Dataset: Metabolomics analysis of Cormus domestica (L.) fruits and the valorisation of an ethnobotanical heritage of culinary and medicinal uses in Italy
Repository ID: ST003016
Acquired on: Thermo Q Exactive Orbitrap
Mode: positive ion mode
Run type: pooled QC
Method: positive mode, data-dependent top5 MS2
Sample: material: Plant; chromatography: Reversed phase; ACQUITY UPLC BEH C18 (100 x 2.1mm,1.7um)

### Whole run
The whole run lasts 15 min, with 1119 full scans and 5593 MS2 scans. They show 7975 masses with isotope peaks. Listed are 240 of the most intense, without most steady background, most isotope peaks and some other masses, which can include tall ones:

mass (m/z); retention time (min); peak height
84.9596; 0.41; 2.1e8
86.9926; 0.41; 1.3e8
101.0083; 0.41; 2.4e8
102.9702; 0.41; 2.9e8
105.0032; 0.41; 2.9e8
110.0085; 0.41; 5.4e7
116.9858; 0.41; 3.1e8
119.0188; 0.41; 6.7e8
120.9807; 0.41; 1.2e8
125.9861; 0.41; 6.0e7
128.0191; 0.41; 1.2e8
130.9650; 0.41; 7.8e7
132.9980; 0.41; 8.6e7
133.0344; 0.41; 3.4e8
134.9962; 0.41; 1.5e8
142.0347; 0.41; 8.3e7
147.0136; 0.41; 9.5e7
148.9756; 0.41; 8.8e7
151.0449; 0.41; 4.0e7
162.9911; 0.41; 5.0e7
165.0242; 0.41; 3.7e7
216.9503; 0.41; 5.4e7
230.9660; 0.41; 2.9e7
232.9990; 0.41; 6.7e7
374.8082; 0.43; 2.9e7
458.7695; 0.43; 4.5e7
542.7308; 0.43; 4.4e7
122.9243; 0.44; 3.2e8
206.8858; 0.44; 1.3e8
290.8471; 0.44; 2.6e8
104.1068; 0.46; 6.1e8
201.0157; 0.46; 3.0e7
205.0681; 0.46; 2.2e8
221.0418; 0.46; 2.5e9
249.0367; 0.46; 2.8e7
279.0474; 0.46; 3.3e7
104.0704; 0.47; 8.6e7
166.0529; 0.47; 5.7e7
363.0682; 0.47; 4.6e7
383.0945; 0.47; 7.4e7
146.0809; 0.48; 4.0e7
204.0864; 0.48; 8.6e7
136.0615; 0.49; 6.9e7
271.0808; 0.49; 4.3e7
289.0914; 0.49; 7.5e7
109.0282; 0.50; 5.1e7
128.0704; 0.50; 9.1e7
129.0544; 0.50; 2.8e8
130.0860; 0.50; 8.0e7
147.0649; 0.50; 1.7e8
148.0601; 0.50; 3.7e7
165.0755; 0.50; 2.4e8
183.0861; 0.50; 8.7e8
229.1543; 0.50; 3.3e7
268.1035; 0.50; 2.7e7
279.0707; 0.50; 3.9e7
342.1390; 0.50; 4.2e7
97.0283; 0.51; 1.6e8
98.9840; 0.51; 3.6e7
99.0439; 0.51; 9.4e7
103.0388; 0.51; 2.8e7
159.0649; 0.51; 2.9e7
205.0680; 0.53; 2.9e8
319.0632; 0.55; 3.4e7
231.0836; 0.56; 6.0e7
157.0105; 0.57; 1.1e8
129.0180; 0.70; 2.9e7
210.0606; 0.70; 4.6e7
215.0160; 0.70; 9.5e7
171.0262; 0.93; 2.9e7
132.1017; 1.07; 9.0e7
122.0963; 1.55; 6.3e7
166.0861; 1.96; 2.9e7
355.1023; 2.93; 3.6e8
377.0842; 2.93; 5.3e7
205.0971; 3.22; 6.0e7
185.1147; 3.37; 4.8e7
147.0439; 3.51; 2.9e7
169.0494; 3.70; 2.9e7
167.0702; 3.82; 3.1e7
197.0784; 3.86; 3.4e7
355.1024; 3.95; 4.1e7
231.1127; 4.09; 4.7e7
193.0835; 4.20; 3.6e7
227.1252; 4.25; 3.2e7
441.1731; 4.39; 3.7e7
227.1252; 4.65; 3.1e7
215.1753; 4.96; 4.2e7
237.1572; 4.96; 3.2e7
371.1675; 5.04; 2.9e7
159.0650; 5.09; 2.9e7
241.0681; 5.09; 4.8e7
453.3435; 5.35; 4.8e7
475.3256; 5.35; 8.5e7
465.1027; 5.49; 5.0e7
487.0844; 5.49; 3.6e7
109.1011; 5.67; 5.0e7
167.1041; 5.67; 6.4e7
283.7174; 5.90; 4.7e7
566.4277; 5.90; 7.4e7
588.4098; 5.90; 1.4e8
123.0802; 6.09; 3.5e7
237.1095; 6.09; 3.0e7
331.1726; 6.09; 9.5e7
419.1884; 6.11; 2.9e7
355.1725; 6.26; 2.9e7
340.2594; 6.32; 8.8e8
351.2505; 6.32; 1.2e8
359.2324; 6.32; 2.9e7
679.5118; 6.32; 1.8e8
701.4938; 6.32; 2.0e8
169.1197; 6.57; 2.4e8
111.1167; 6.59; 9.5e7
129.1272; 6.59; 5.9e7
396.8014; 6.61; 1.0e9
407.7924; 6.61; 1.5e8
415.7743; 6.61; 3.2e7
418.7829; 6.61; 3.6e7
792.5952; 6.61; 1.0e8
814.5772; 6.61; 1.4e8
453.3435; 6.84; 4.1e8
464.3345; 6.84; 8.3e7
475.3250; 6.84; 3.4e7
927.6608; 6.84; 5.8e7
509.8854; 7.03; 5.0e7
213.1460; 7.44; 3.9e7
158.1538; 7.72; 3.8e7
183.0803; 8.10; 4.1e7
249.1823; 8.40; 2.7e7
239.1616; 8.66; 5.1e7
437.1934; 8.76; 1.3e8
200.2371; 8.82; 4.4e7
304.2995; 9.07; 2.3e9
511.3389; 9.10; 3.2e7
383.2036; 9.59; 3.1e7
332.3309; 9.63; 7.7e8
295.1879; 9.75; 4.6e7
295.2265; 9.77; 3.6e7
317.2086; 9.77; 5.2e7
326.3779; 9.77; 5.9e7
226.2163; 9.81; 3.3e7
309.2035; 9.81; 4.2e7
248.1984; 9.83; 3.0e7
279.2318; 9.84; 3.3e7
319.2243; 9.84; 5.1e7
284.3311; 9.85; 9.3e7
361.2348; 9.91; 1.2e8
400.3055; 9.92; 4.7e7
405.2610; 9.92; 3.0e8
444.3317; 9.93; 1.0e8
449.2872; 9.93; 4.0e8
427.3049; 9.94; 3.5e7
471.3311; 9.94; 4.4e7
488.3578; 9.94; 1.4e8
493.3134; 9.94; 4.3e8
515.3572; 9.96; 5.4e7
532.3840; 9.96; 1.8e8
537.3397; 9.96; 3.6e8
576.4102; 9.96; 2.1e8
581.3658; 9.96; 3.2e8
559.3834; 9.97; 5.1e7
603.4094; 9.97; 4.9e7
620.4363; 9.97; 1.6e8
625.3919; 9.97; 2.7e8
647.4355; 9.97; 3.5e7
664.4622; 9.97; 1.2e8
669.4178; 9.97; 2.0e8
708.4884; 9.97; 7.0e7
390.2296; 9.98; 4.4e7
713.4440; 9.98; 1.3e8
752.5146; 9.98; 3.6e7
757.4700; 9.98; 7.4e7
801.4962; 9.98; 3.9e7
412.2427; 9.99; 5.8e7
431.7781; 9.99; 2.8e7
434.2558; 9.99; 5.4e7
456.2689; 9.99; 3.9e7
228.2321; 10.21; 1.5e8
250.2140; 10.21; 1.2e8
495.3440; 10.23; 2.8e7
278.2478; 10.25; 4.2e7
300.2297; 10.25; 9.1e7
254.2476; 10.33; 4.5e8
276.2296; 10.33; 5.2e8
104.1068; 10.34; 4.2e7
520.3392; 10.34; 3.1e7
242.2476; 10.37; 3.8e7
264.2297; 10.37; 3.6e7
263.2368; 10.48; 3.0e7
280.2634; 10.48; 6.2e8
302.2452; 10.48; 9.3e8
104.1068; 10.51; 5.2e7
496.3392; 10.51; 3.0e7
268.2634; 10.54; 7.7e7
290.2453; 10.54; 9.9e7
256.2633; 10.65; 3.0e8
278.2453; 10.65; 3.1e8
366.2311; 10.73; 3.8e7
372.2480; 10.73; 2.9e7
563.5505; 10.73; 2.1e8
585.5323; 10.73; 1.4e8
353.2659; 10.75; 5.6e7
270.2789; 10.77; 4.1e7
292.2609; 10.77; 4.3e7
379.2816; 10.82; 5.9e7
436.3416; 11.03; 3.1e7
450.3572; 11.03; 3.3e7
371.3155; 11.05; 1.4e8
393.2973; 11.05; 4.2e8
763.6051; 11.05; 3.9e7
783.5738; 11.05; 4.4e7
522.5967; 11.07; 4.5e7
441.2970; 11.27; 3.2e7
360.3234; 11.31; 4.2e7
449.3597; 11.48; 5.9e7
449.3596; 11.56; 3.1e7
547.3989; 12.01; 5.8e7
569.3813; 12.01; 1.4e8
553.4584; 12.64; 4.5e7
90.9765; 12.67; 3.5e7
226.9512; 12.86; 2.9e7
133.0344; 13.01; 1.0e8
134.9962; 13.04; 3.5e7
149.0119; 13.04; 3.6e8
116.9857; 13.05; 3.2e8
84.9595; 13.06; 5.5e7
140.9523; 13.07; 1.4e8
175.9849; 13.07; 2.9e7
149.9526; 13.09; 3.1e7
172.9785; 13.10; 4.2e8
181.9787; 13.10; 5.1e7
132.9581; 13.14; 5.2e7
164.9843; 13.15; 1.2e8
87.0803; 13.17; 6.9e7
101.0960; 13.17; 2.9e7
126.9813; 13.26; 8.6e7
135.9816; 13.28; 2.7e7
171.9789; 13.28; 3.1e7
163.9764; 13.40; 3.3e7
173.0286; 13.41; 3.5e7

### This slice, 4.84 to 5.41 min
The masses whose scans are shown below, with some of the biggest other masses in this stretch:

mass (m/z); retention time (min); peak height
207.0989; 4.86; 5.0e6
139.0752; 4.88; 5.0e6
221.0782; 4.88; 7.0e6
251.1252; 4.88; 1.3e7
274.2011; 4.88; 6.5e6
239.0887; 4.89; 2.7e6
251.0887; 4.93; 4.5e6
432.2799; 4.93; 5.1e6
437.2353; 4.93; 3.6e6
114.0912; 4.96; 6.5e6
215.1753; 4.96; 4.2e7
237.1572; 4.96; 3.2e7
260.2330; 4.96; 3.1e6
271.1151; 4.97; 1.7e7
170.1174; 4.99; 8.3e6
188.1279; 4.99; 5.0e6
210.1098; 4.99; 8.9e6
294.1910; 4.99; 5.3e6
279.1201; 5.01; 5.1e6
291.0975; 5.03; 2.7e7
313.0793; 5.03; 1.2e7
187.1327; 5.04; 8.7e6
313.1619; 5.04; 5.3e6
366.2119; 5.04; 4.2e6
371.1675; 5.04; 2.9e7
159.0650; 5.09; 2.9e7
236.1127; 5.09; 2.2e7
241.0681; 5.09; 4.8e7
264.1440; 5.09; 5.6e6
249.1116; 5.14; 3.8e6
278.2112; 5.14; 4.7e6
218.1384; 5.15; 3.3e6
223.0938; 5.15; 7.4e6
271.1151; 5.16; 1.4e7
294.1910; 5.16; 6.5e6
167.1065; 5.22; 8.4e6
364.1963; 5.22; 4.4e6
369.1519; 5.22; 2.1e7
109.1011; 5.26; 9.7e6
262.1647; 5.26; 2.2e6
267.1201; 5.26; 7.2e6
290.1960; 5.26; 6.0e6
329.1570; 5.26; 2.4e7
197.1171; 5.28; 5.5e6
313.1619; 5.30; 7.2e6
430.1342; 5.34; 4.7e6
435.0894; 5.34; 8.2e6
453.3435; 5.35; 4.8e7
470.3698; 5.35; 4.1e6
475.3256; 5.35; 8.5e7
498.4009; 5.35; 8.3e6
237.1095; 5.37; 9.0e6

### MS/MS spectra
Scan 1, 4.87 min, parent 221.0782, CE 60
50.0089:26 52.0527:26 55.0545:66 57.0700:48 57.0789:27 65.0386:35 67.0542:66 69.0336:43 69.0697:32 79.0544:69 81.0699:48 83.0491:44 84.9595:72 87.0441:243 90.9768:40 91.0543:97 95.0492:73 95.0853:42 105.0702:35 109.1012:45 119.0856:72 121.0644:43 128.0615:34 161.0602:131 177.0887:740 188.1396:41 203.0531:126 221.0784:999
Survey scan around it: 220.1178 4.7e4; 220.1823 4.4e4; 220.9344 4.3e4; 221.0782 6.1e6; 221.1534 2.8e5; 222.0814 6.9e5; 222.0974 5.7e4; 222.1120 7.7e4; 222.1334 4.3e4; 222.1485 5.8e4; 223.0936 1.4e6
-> Likely formula C10H14O4 ([M+Na]+, ion C10H14NaO4+).
Peaks:
- 55.0545 = C4H7+
- 57.0700 = C4H9+
- 65.0386 = C5H5+
- 67.0542 = C5H7+
- 69.0336 = C4H5O+
- 69.0697 = C5H9+
- 79.0544 = C6H7+
- 81.0699 = C6H9+
- 83.0491 = C5H7O+
- 87.0441 = C4H7O2+
- 91.0543 = C7H7+
- 95.0492 = C6H7O+
- 95.0853 = C7H11+
- 105.0702 = C8H9+
- 109.1012 = C8H13+
- 119.0856 = C9H11+
- 121.0644 = C8H9O+
- 161.0602 = C10H9O2+
- 177.0887 = C9H14NaO2+
- 221.0784 = C10H14NaO4+ (precursor)

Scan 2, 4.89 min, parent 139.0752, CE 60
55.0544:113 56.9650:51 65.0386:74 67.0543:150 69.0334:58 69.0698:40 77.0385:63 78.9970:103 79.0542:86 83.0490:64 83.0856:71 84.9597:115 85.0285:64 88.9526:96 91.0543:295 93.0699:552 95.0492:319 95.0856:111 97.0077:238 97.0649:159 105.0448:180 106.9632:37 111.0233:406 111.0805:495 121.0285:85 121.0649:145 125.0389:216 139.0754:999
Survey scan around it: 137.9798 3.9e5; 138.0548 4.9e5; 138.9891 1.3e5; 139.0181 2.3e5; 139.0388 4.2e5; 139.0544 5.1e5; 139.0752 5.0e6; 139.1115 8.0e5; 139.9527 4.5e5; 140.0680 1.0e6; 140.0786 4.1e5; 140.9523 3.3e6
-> Ion formula C8H11O2+; adduct and structure open.
Peaks:
- 55.0544 = C4H7+
- 65.0386 = C5H5+
- 67.0543 = C5H7+
- 69.0334 = C4H5O+
- 69.0698 = C5H9+
- 77.0385 = C6H5+
- 79.0542 = C6H7+
- 83.0490 = C5H7O+
- 83.0856 = C6H11+
- 85.0285 = C4H5O2+
- 91.0543 = C7H7+
- 93.0699 = C7H9+
- 95.0492 = C6H7O+
- 95.0856 = C7H11+
- 97.0649 = C6H9O+
- 111.0805 = C7H11O+
- 121.0649 = C8H9O+
- 139.0754 = C8H11O2+ (precursor)

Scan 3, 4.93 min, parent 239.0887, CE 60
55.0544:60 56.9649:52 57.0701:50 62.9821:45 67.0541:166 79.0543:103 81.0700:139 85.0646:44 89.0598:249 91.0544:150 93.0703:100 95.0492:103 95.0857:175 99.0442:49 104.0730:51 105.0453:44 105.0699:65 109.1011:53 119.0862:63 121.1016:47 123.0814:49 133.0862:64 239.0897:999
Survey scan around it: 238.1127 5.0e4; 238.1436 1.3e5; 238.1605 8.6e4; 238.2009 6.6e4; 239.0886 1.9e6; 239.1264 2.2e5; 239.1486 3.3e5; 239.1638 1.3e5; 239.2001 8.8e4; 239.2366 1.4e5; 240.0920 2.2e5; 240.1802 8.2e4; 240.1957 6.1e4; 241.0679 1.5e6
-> Ion formula C10H16NaO5+; adduct and structure open. Another ion of the same compound would help confirm this.
Peaks:
- 55.0544 = C4H7+
- 57.0701 = C4H9+
- 67.0541 = C5H7+
- 79.0543 = C6H7+
- 81.0700 = C6H9+
- 85.0646 = C5H9O+
- 89.0598 = C4H9O2+
- 91.0544 = C7H7+
- 93.0703 = C7H9+
- 95.0492 = C6H7O+
- 95.0857 = C7H11+
- 99.0442 = C5H7O2+
- 105.0699 = C8H9+
- 109.1011 = C8H13+
- 119.0862 = C9H11+
- 121.1016 = C9H13+
- 123.0814 = C8H11O+
- 133.0862 = C6H13O3+
- 239.0897 = C10H16NaO5+ (precursor)

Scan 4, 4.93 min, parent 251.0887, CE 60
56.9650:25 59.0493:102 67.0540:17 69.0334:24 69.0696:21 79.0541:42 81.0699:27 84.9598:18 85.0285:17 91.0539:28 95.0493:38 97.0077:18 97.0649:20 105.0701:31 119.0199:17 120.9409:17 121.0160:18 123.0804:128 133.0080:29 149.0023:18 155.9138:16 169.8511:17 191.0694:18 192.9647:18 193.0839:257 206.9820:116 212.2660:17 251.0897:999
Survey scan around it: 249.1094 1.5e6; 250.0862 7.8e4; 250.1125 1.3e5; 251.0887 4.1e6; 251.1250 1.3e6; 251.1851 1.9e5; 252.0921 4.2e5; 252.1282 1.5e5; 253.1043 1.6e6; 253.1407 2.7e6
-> Ion formula C11H16NaO5+; adduct and structure open. Another ion of the same compound would help confirm this.
Peaks:
- 59.0493 = C3H7O+
- 67.0540 = C5H7+
- 69.0334 = C4H5O+
- 69.0696 = C5H9+
- 79.0541 = C6H7+
- 81.0699 = C6H9+
- 85.0285 = C4H5O2+
- 91.0539 = C7H7+
- 95.0493 = C6H7O+
- 97.0649 = C6H9O+
- 105.0701 = C8H9+
- 123.0804 = C8H11O+
- 191.0694 = C11H11O3+
- 193.0839 = C9H14NaO3+
- 251.0897 = C11H16NaO5+ (precursor)

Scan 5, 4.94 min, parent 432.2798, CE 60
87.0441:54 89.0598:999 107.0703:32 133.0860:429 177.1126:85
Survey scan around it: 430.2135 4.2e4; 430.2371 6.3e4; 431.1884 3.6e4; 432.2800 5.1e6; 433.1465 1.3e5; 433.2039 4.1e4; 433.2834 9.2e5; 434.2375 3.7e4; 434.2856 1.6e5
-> Likely Nonaethylene glycol, OCCOCCOCCOCCOCCOCCOCCOCCOCCO (C18H38O10, [M+NH4]+).
Candidates for C18H38O10 [M+NH4]+, with the chance of each:
- Nonaethylene glycol, OCCOCCOCCOCCOCCOCCOCCOCCOCCO (0.87)
- not listed (0.13)
Peaks:
- 87.0441 = C4H7O2+
- 89.0598 = C4H9O2+ (*CCOCCO)
- 133.0860 = C6H13O3+ (*CCOCCOCCO)
- 177.1126 = C8H17O4+ (*CCOCCOCCOCCO)

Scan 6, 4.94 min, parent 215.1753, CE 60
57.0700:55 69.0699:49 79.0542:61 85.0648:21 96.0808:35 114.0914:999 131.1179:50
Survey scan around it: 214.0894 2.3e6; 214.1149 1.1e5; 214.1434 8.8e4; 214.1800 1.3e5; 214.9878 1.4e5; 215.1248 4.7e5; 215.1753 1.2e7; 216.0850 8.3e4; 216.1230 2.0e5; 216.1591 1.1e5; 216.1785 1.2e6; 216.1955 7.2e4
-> Likely formula C11H22N2O2 ([M+H]+, ion C11H23N2O2+).
Candidates for C11H22N2O2 [M+H]+, with the chance of each:
- 6-(pentanoylamino)hexanamide, CCCCC(=O)NCCCCCC(N)=O (0.43)
- not listed (0.57)
Peaks:
- 57.0700 = C4H9+
- 69.0699 = C5H9+
- 79.0542 = C6H7+
- 114.0914 = C6H12NO+
- 131.1179 = C6H15N2O+

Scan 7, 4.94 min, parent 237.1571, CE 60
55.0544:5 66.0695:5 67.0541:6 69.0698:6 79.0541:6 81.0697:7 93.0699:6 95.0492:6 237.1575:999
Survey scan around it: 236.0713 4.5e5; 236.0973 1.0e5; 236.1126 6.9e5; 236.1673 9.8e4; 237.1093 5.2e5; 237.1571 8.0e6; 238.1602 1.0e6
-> Elutes with scan 6, and the two masses fit one molecule, C11H22N2O2, as [M+H]+ there and [M+Na]+ here. So this ion is probably C11H22N2NaO2+.
Peaks:
- 55.0544 = C4H7+
- 67.0541 = C5H7+
- 69.0698 = C5H9+
- 79.0541 = C6H7+
- 81.0697 = C6H9+
- 93.0699 = C7H9+
- 95.0492 = C6H7O+
- 237.1575 = C11H22N2NaO2+ (precursor)

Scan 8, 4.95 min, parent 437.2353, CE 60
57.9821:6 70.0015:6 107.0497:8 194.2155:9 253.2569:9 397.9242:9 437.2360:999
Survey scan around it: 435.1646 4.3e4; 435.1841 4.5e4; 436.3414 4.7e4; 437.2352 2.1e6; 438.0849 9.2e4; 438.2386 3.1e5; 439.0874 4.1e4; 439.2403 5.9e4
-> Elutes with scan 5, and together they fit one molecule, C18H38O10, as [M+NH4]+ there and [M+Na]+ here. That would make the ion C18H38NaO10+.

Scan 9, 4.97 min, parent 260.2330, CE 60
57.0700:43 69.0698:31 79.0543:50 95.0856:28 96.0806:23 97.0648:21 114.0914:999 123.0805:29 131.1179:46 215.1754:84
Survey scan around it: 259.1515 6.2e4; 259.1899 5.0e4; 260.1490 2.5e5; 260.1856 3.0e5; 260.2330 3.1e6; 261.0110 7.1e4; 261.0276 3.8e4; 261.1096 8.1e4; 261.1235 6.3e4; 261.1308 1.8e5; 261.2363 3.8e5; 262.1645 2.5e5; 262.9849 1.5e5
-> Likely formula C13H26N2O2 ([M+NH4]+, ion C13H30N3O2+).
Peaks:
- 57.0700 = C4H9+
- 79.0543 = C6H7+
- 114.0914 = C6H12NO+
- 131.1179 = C6H15N2O+
- 215.1754 = C11H23N2O2+

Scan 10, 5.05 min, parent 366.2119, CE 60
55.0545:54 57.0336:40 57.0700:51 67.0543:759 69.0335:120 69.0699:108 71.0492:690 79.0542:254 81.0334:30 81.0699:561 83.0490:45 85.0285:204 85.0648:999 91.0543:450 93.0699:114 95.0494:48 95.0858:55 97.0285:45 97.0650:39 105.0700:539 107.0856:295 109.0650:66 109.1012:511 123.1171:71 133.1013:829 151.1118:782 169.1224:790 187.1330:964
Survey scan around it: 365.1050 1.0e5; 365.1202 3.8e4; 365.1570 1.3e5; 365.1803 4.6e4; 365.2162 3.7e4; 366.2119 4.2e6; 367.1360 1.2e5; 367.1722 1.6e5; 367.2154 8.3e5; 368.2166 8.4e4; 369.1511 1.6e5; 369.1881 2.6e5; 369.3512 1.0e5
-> Likely formula C16H28O8 ([M+NH4]+, ion C16H32NO8+).
Peaks:
- 55.0545 = C4H7+
- 57.0336 = C3H5O+
- 57.0700 = C4H9+
- 67.0543 = C5H7+
- 69.0335 = C4H5O+
- 69.0699 = C5H9+
- 71.0492 = C4H7O+
- 79.0542 = C6H7+
- 81.0699 = C6H9+
- 83.0490 = C5H7O+
- 85.0285 = C4H5O2+
- 85.0648 = C5H9O+
- 91.0543 = C7H7+
- 93.0699 = C7H9+
- 95.0494 = C6H7O+
- 95.0858 = C7H11+
- 97.0285 = C5H5O2+
- 105.0700 = C8H9+
- 107.0856 = C8H11+
- 109.0650 = C7H9O+
- 109.1012 = C8H13+
- 123.1171 = C9H15+
- 133.1013 = C10H13+
- 151.1118 = C10H15O+
- 169.1224 = C10H17O2+
- 187.1330 = C10H19O3+

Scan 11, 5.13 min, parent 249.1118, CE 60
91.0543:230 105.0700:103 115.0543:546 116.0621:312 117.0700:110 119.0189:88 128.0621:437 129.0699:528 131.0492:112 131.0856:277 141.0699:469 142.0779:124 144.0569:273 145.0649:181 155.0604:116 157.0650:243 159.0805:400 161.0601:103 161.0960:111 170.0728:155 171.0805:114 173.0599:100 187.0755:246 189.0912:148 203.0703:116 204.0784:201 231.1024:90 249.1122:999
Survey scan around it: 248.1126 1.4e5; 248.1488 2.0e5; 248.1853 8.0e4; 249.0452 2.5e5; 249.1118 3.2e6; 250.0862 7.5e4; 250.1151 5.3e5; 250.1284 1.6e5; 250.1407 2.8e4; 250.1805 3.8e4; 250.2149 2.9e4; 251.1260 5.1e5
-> Ion formula C14H17O4+; adduct and structure open.
Peaks:
- 91.0543 = C7H7+
- 105.0700 = C8H9+
- 115.0543 = C9H7+
- 116.0621 = C9H8+•
- 117.0700 = C9H9+
- 128.0621 = C10H8+•
- 129.0699 = C10H9+
- 131.0492 = C9H7O+
- 131.0856 = C10H11+
- 141.0699 = C11H9+
- 142.0779 = C11H10+•
- 144.0569 = C10H8O+•
- 145.0649 = C10H9O+
- 157.0650 = C11H9O+
- 159.0805 = C11H11O+
- 161.0601 = C10H9O2+
- 161.0960 = C11H13O+
- 170.0728 = C12H10O+•
- 171.0805 = C12H11O+
- 173.0599 = C11H9O2+
- 187.0755 = C12H11O2+
- 189.0912 = C12H13O2+
- 203.0703 = C12H11O3+
- 204.0784 = C12H12O3+•
- 231.1024 = C14H15O3+
- 249.1122 = C14H17O4+ (precursor)

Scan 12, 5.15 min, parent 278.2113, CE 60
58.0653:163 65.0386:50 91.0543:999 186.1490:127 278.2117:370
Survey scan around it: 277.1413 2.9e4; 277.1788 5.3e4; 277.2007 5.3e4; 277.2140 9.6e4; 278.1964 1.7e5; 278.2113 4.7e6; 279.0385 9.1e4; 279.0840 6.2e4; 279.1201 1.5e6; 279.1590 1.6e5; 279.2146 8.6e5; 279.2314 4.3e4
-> Likely formula C17H28NO2 ([M]+, ion C17H28NO2+).
Candidates for C17H28NO2 [M]+, with the chance of each:
- C[N+](C)(CCCCCCCC(=O)O)Cc1ccccc1 (in silico) (0.24)
- not listed (0.76)
Peaks:
- 58.0653 = C3H8N+
- 65.0386 = C5H5+
- 91.0543 = C7H7+
- 186.1490 = C10H20NO2+
- 278.2117 = C17H28NO2+ (precursor)

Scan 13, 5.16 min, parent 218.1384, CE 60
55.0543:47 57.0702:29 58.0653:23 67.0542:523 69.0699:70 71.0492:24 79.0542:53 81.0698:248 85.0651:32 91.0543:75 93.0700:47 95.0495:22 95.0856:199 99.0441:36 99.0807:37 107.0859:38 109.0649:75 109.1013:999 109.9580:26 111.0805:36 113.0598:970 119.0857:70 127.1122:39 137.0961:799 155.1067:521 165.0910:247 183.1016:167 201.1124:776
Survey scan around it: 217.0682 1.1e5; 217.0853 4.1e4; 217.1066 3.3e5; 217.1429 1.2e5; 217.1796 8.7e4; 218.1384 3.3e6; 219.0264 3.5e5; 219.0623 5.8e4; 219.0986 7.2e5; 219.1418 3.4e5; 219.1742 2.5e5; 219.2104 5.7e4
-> Ion formula C10H20NO4+; adduct and structure open.
Peaks:
- 55.0543 = C4H7+
- 67.0542 = C5H7+
- 69.0699 = C5H9+
- 79.0542 = C6H7+
- 81.0698 = C6H9+
- 91.0543 = C7H7+
- 93.0700 = C7H9+
- 95.0856 = C7H11+
- 109.0649 = C7H9O+
- 109.1013 = C8H13+
- 113.0598 = C6H9O2+
- 119.0857 = C9H11+
- 137.0961 = C9H13O+
- 155.1067 = C9H15O2+
- 165.0910 = C10H13O2+
- 183.1016 = C10H15O3+
- 201.1124 = C10H17O4+

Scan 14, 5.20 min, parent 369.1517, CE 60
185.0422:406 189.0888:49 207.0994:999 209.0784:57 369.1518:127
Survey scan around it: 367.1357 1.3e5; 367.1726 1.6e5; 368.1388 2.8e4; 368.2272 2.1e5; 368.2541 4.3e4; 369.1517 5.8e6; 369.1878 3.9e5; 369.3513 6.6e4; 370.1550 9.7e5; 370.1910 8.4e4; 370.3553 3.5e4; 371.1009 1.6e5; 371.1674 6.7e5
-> Likely formula C16H26O8 ([M+Na]+, ion C16H26NaO8+).
Peaks:
- 185.0422 = C6H10NaO5+
- 189.0888 = C10H14NaO2+
- 207.0994 = C10H16NaO3+
- 209.0784 = C9H14NaO4+
- 369.1518 = C16H26NaO8+ (precursor)

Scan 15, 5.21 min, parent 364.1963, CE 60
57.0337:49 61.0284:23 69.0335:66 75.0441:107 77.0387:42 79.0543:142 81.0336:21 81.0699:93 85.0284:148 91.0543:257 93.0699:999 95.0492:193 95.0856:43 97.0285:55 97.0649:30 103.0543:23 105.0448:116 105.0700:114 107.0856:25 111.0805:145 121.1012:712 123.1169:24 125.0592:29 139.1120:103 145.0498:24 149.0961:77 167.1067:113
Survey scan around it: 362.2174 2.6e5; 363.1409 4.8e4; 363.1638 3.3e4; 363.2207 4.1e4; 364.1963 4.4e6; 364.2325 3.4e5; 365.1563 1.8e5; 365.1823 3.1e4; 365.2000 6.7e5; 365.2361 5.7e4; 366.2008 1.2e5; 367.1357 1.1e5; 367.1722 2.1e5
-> Comes out with scan 14, and the two masses fit one molecule, C16H26O8, as [M+Na]+ there and [M+NH4]+ here. Putatively [(2S,3R,4S,5S,6R)-3,4,5-trihydroxy-6-(hydroxymethyl)oxan-2-yl] (2E,6E)-8-hydroxy-2,6-dimethylocta-2,6-dienoate (C16H26O8, [M+NH4]+): CC(=CCO)CCC=C(C)C(=O)OC1OC(CO)C(O)C(O)C1O Regioisomers cannot be ruled out by MS2.
Peaks:
- 57.0337 = C3H5O+
- 61.0284 = C2H5O2+
- 69.0335 = C4H5O+
- 75.0441 = C3H7O2+
- 77.0387 = C6H5+
- 79.0543 = C6H7+
- 81.0336 = C5H5O+
- 81.0699 = C6H9+
- 85.0284 = C4H5O2+
- 91.0543 = C7H7+
- 93.0699 = C7H9+
- 95.0492 = C6H7O+
- 95.0856 = C7H11+
- 97.0285 = C5H5O2+
- 97.0649 = C6H9O+
- 103.0543 = C8H7+
- 105.0700 = C8H9+
- 107.0856 = C8H11+
- 111.0805 = C7H11O+
- 121.1012 = C9H13+
- 123.1169 = C9H15+
- 125.0592 = C7H9O2+
- 139.1120 = C9H15O+
- 149.0961 = C10H13O+

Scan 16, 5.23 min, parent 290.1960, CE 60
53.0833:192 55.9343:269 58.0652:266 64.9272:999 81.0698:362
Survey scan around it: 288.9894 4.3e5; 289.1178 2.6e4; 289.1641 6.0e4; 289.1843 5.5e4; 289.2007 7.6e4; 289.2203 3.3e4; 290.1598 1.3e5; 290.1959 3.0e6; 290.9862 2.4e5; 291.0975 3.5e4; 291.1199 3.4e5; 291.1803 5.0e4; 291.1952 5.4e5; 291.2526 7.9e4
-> Fragments with one fitting formula: 81.0698 C6H9+, 58.0652 C3H8N+.

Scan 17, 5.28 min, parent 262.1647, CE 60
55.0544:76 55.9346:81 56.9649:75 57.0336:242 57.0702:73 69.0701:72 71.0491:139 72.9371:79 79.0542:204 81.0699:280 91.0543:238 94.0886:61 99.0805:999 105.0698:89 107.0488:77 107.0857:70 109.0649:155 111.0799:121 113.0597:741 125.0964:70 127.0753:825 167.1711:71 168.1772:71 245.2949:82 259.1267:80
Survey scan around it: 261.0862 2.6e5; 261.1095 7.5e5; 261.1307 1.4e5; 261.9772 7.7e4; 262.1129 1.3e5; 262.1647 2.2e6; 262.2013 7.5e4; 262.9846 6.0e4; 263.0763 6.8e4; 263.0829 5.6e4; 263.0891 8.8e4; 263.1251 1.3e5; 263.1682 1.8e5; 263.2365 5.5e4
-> Likely formula C12H20O5 ([M+NH4]+, ion C12H24NO5+).
Peaks:
- 55.0544 = C4H7+
- 57.0336 = C3H5O+
- 57.0702 = C4H9+
- 69.0701 = C5H9+
- 71.0491 = C4H7O+
- 79.0542 = C6H7+
- 81.0699 = C6H9+
- 91.0543 = C7H7+
- 99.0805 = C6H11O+
- 105.0698 = C8H9+
- 107.0488 = C7H7O+
- 107.0857 = C8H11+
- 109.0649 = C7H9O+
- 111.0799 = C7H11O+
- 113.0597 = C6H9O2+
- 125.0964 = C8H13O+
- 127.0753 = C7H11O2+

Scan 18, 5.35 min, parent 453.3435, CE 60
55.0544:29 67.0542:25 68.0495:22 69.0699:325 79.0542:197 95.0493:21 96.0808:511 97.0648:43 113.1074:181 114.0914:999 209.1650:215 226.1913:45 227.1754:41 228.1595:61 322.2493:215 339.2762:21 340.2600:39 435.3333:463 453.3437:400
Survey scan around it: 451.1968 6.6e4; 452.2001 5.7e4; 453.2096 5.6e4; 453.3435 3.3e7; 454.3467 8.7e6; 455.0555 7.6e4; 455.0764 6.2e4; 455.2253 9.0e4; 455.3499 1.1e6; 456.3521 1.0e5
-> Likely formula C24H44N4O4 ([M+H]+, ion C24H45N4O4+).
Candidates for C24H44N4O4 [M+H]+, with the chance of each:
- O=C1CCCCCNC(=O)CCCCCNC(=O)CCCCCNC(=O)CCCCCN1 (0.62)
- not listed (0.38)
Peaks:
- 69.0699 = C5H9+
- 79.0542 = C6H7+
- 96.0808 = C6H10N+
- 97.0648 = C6H9O+
- 113.1074 = C6H13N2+
- 114.0914 = C6H12NO+
- 209.1650 = C12H21N2O+
- 226.1913 = C12H24N3O+
- 227.1754 = C12H23N2O2+
- 228.1595 = C12H22NO3+
- 322.2493 = C18H32N3O2+
- 435.3333 = C24H43N4O3+
- 453.3437 = C24H45N4O4+ (precursor)

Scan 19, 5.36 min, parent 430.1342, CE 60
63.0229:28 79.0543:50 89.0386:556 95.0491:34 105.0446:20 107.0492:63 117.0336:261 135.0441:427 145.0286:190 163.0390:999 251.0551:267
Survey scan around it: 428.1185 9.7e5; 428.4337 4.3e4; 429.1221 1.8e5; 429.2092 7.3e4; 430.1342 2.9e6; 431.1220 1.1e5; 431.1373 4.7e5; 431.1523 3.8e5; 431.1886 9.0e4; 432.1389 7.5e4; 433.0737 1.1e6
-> Likely formula C18H20O11 ([M+NH4]+, ion C18H24NO11+).
Peaks:
- 79.0543 = C6H7+
- 89.0386 = C7H5+
- 107.0492 = C7H7O+
- 117.0336 = C8H5O+
- 135.0441 = C8H7O2+
- 145.0286 = C9H5O2+
- 163.0390 = C9H7O3+
- 251.0551 = C12H11O6+

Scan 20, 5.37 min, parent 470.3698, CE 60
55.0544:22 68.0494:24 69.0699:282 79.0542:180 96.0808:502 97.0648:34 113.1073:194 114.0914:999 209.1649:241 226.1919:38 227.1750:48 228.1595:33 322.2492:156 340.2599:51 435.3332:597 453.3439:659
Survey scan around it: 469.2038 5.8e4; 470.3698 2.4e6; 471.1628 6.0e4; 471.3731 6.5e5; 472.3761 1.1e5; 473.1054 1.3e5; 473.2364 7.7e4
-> Elutes with scan 18, and together they fit one molecule, C24H44N4O4, as [M+H]+ there and [M+NH4]+ here. So this ion is probably C24H48N5O4+.
Peaks:
- 69.0699 = C5H9+
- 79.0542 = C6H7+
- 96.0808 = C6H10N+
- 113.1073 = C6H13N2+
- 114.0914 = C6H12NO+
- 209.1649 = C12H21N2O+
- 227.1750 = C12H23N2O2+
- 322.2492 = C18H32N3O2+
- 340.2599 = C18H34N3O3+
- 435.3332 = C24H43N4O3+
- 453.3439 = C24H45N4O4+

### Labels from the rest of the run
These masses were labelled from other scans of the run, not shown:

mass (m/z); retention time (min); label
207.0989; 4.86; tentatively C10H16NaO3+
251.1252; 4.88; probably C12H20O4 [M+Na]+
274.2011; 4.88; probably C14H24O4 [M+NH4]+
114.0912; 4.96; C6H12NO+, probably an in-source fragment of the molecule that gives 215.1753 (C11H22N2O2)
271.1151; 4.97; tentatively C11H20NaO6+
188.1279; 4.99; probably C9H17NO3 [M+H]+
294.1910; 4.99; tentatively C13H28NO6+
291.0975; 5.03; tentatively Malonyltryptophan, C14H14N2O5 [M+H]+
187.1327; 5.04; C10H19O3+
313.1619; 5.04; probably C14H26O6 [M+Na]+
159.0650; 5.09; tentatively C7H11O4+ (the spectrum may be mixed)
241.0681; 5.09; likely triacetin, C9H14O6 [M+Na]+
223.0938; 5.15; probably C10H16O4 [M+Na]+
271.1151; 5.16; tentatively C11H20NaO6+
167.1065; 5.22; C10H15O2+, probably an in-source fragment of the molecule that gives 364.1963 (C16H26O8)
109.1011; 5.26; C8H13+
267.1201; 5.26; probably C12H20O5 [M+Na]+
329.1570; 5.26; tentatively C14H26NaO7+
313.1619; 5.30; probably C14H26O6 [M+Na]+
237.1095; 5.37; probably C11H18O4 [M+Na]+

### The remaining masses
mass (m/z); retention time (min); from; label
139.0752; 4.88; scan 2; C8H11O2+
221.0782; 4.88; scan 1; probably C10H14O4 [M+Na]+
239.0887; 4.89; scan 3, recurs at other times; probably C10H16NaO5+ (perhaps background, or a peak's tail)
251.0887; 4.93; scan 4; probably C11H16NaO5+
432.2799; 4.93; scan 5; likely Nonaethylene glycol, C18H38O10 [M+NH4]+, usually a lab contaminant
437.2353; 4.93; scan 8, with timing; probably [M+Na]+ of the molecule that gives 432.2799 (likely Nonaethylene glycol), usually a lab contaminant
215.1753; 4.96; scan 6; probably C11H22N2O2 [M+H]+
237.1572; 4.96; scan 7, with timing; probably [M+Na]+ of the molecule that gives 215.1753 (C11H22N2O2)
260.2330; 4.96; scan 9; probably C13H26N2O2 [M+NH4]+
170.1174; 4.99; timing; probably [M+H-H2O]+ of the molecule that gives 188.1279 (C9H17NO3)
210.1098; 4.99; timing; probably [M+Na]+ of the molecule that gives 188.1279 (C9H17NO3)
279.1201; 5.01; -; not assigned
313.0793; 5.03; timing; probably [M+Na]+ of the molecule that gives 291.0975 (tentatively Malonyltryptophan)
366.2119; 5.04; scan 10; probably C16H28O8 [M+NH4]+
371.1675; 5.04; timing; probably [M+Na]+ of the molecule that gives 366.2119 (C16H28O8)
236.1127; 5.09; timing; probably [M+NH4]+ of the molecule that gives 241.0681 (likely triacetin)
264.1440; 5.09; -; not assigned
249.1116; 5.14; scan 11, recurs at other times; C14H17O4+ (perhaps background, or a peak's tail)
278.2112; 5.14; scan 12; probably C17H28NO2 [M]+
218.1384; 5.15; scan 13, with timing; probably [M+NH4]+ of the molecule that gives 223.0938 (C10H16O4)
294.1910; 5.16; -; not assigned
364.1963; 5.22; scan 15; putatively [(2S,3R,4S,5S,6R)-3,4,5-trihydroxy-6-(hydroxymethyl)oxan-2-yl] (2E,6E)-8-hydroxy-2,6-dimethylocta-2,6-dienoate or an isomer, C16H26O8 [M+NH4]+
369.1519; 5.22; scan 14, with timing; probably [M+Na]+ of the molecule that gives 364.1963 (C16H26O8)
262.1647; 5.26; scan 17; probably C12H20O5 [M+NH4]+
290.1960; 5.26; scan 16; not assigned
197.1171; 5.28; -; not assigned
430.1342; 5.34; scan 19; probably C18H20O11 [M+NH4]+
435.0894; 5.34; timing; probably [M+Na]+ of the molecule that gives 430.1342 (C18H20O11)
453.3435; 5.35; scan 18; probably C24H44N4O4 [M+H]+
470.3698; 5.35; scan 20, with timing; probably [M+NH4]+ of the molecule that gives 453.3435 (C24H44N4O4)
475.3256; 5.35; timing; probably [M+Na]+ of the molecule that gives 453.3435 (C24H44N4O4)
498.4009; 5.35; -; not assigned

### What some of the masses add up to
- At 4.93 min, 2 masses probably come from one molecule, likely Nonaethylene glycol (C18H38O10), usually a lab contaminant: 432.2799 [M+NH4]+ and 437.2353 [M+Na]+.
- At 4.96 min, 3 masses probably come from one molecule, C11H22N2O2: 215.1753 [M+H]+, 237.1572 [M+Na]+ and 114.0912 fragment.
- At 4.99 min, 3 masses probably come from one molecule, C9H17NO3: 188.1279 [M+H]+, 210.1098 [M+Na]+ and 170.1174 [M+H-H2O]+.
- At 5.03 min, 2 masses probably come from one molecule, tentatively Malonyltryptophan (C14H14N2O5): 291.0975 [M+H]+ and 313.0793 [M+Na]+.
- At 5.04 min, 2 masses probably come from one molecule, C16H28O8: 366.2119 [M+NH4]+ and 371.1675 [M+Na]+.
- At 5.09 min, 2 masses probably come from one molecule, likely triacetin (C9H14O6): 241.0681 [M+Na]+ and 236.1127 [M+NH4]+.
- At 5.15 min, 2 masses probably come from one molecule, C10H16O4: 223.0938 [M+Na]+ and 218.1384 [M+NH4]+.
- At 5.22 min, 3 masses probably come from one molecule, putatively [(2S,3R,4S,5S,6R)-3,4,5-trihydroxy-6-(hydroxymethyl)oxan-2-yl] (2E,6E)-8-hydroxy-2,6-dimethylocta-2,6-dienoate or an isomer (C16H26O8): 364.1963 [M+NH4]+, 369.1519 [M+Na]+ and 167.1065 fragment.
- At 5.34 min, 2 masses probably come from one molecule, C18H20O11: 430.1342 [M+NH4]+ and 435.0894 [M+Na]+.
- At 5.35 min, 3 masses probably come from one molecule, C24H44N4O4: 453.3435 [M+H]+, 475.3256 [M+Na]+ and 470.3698 [M+NH4]+.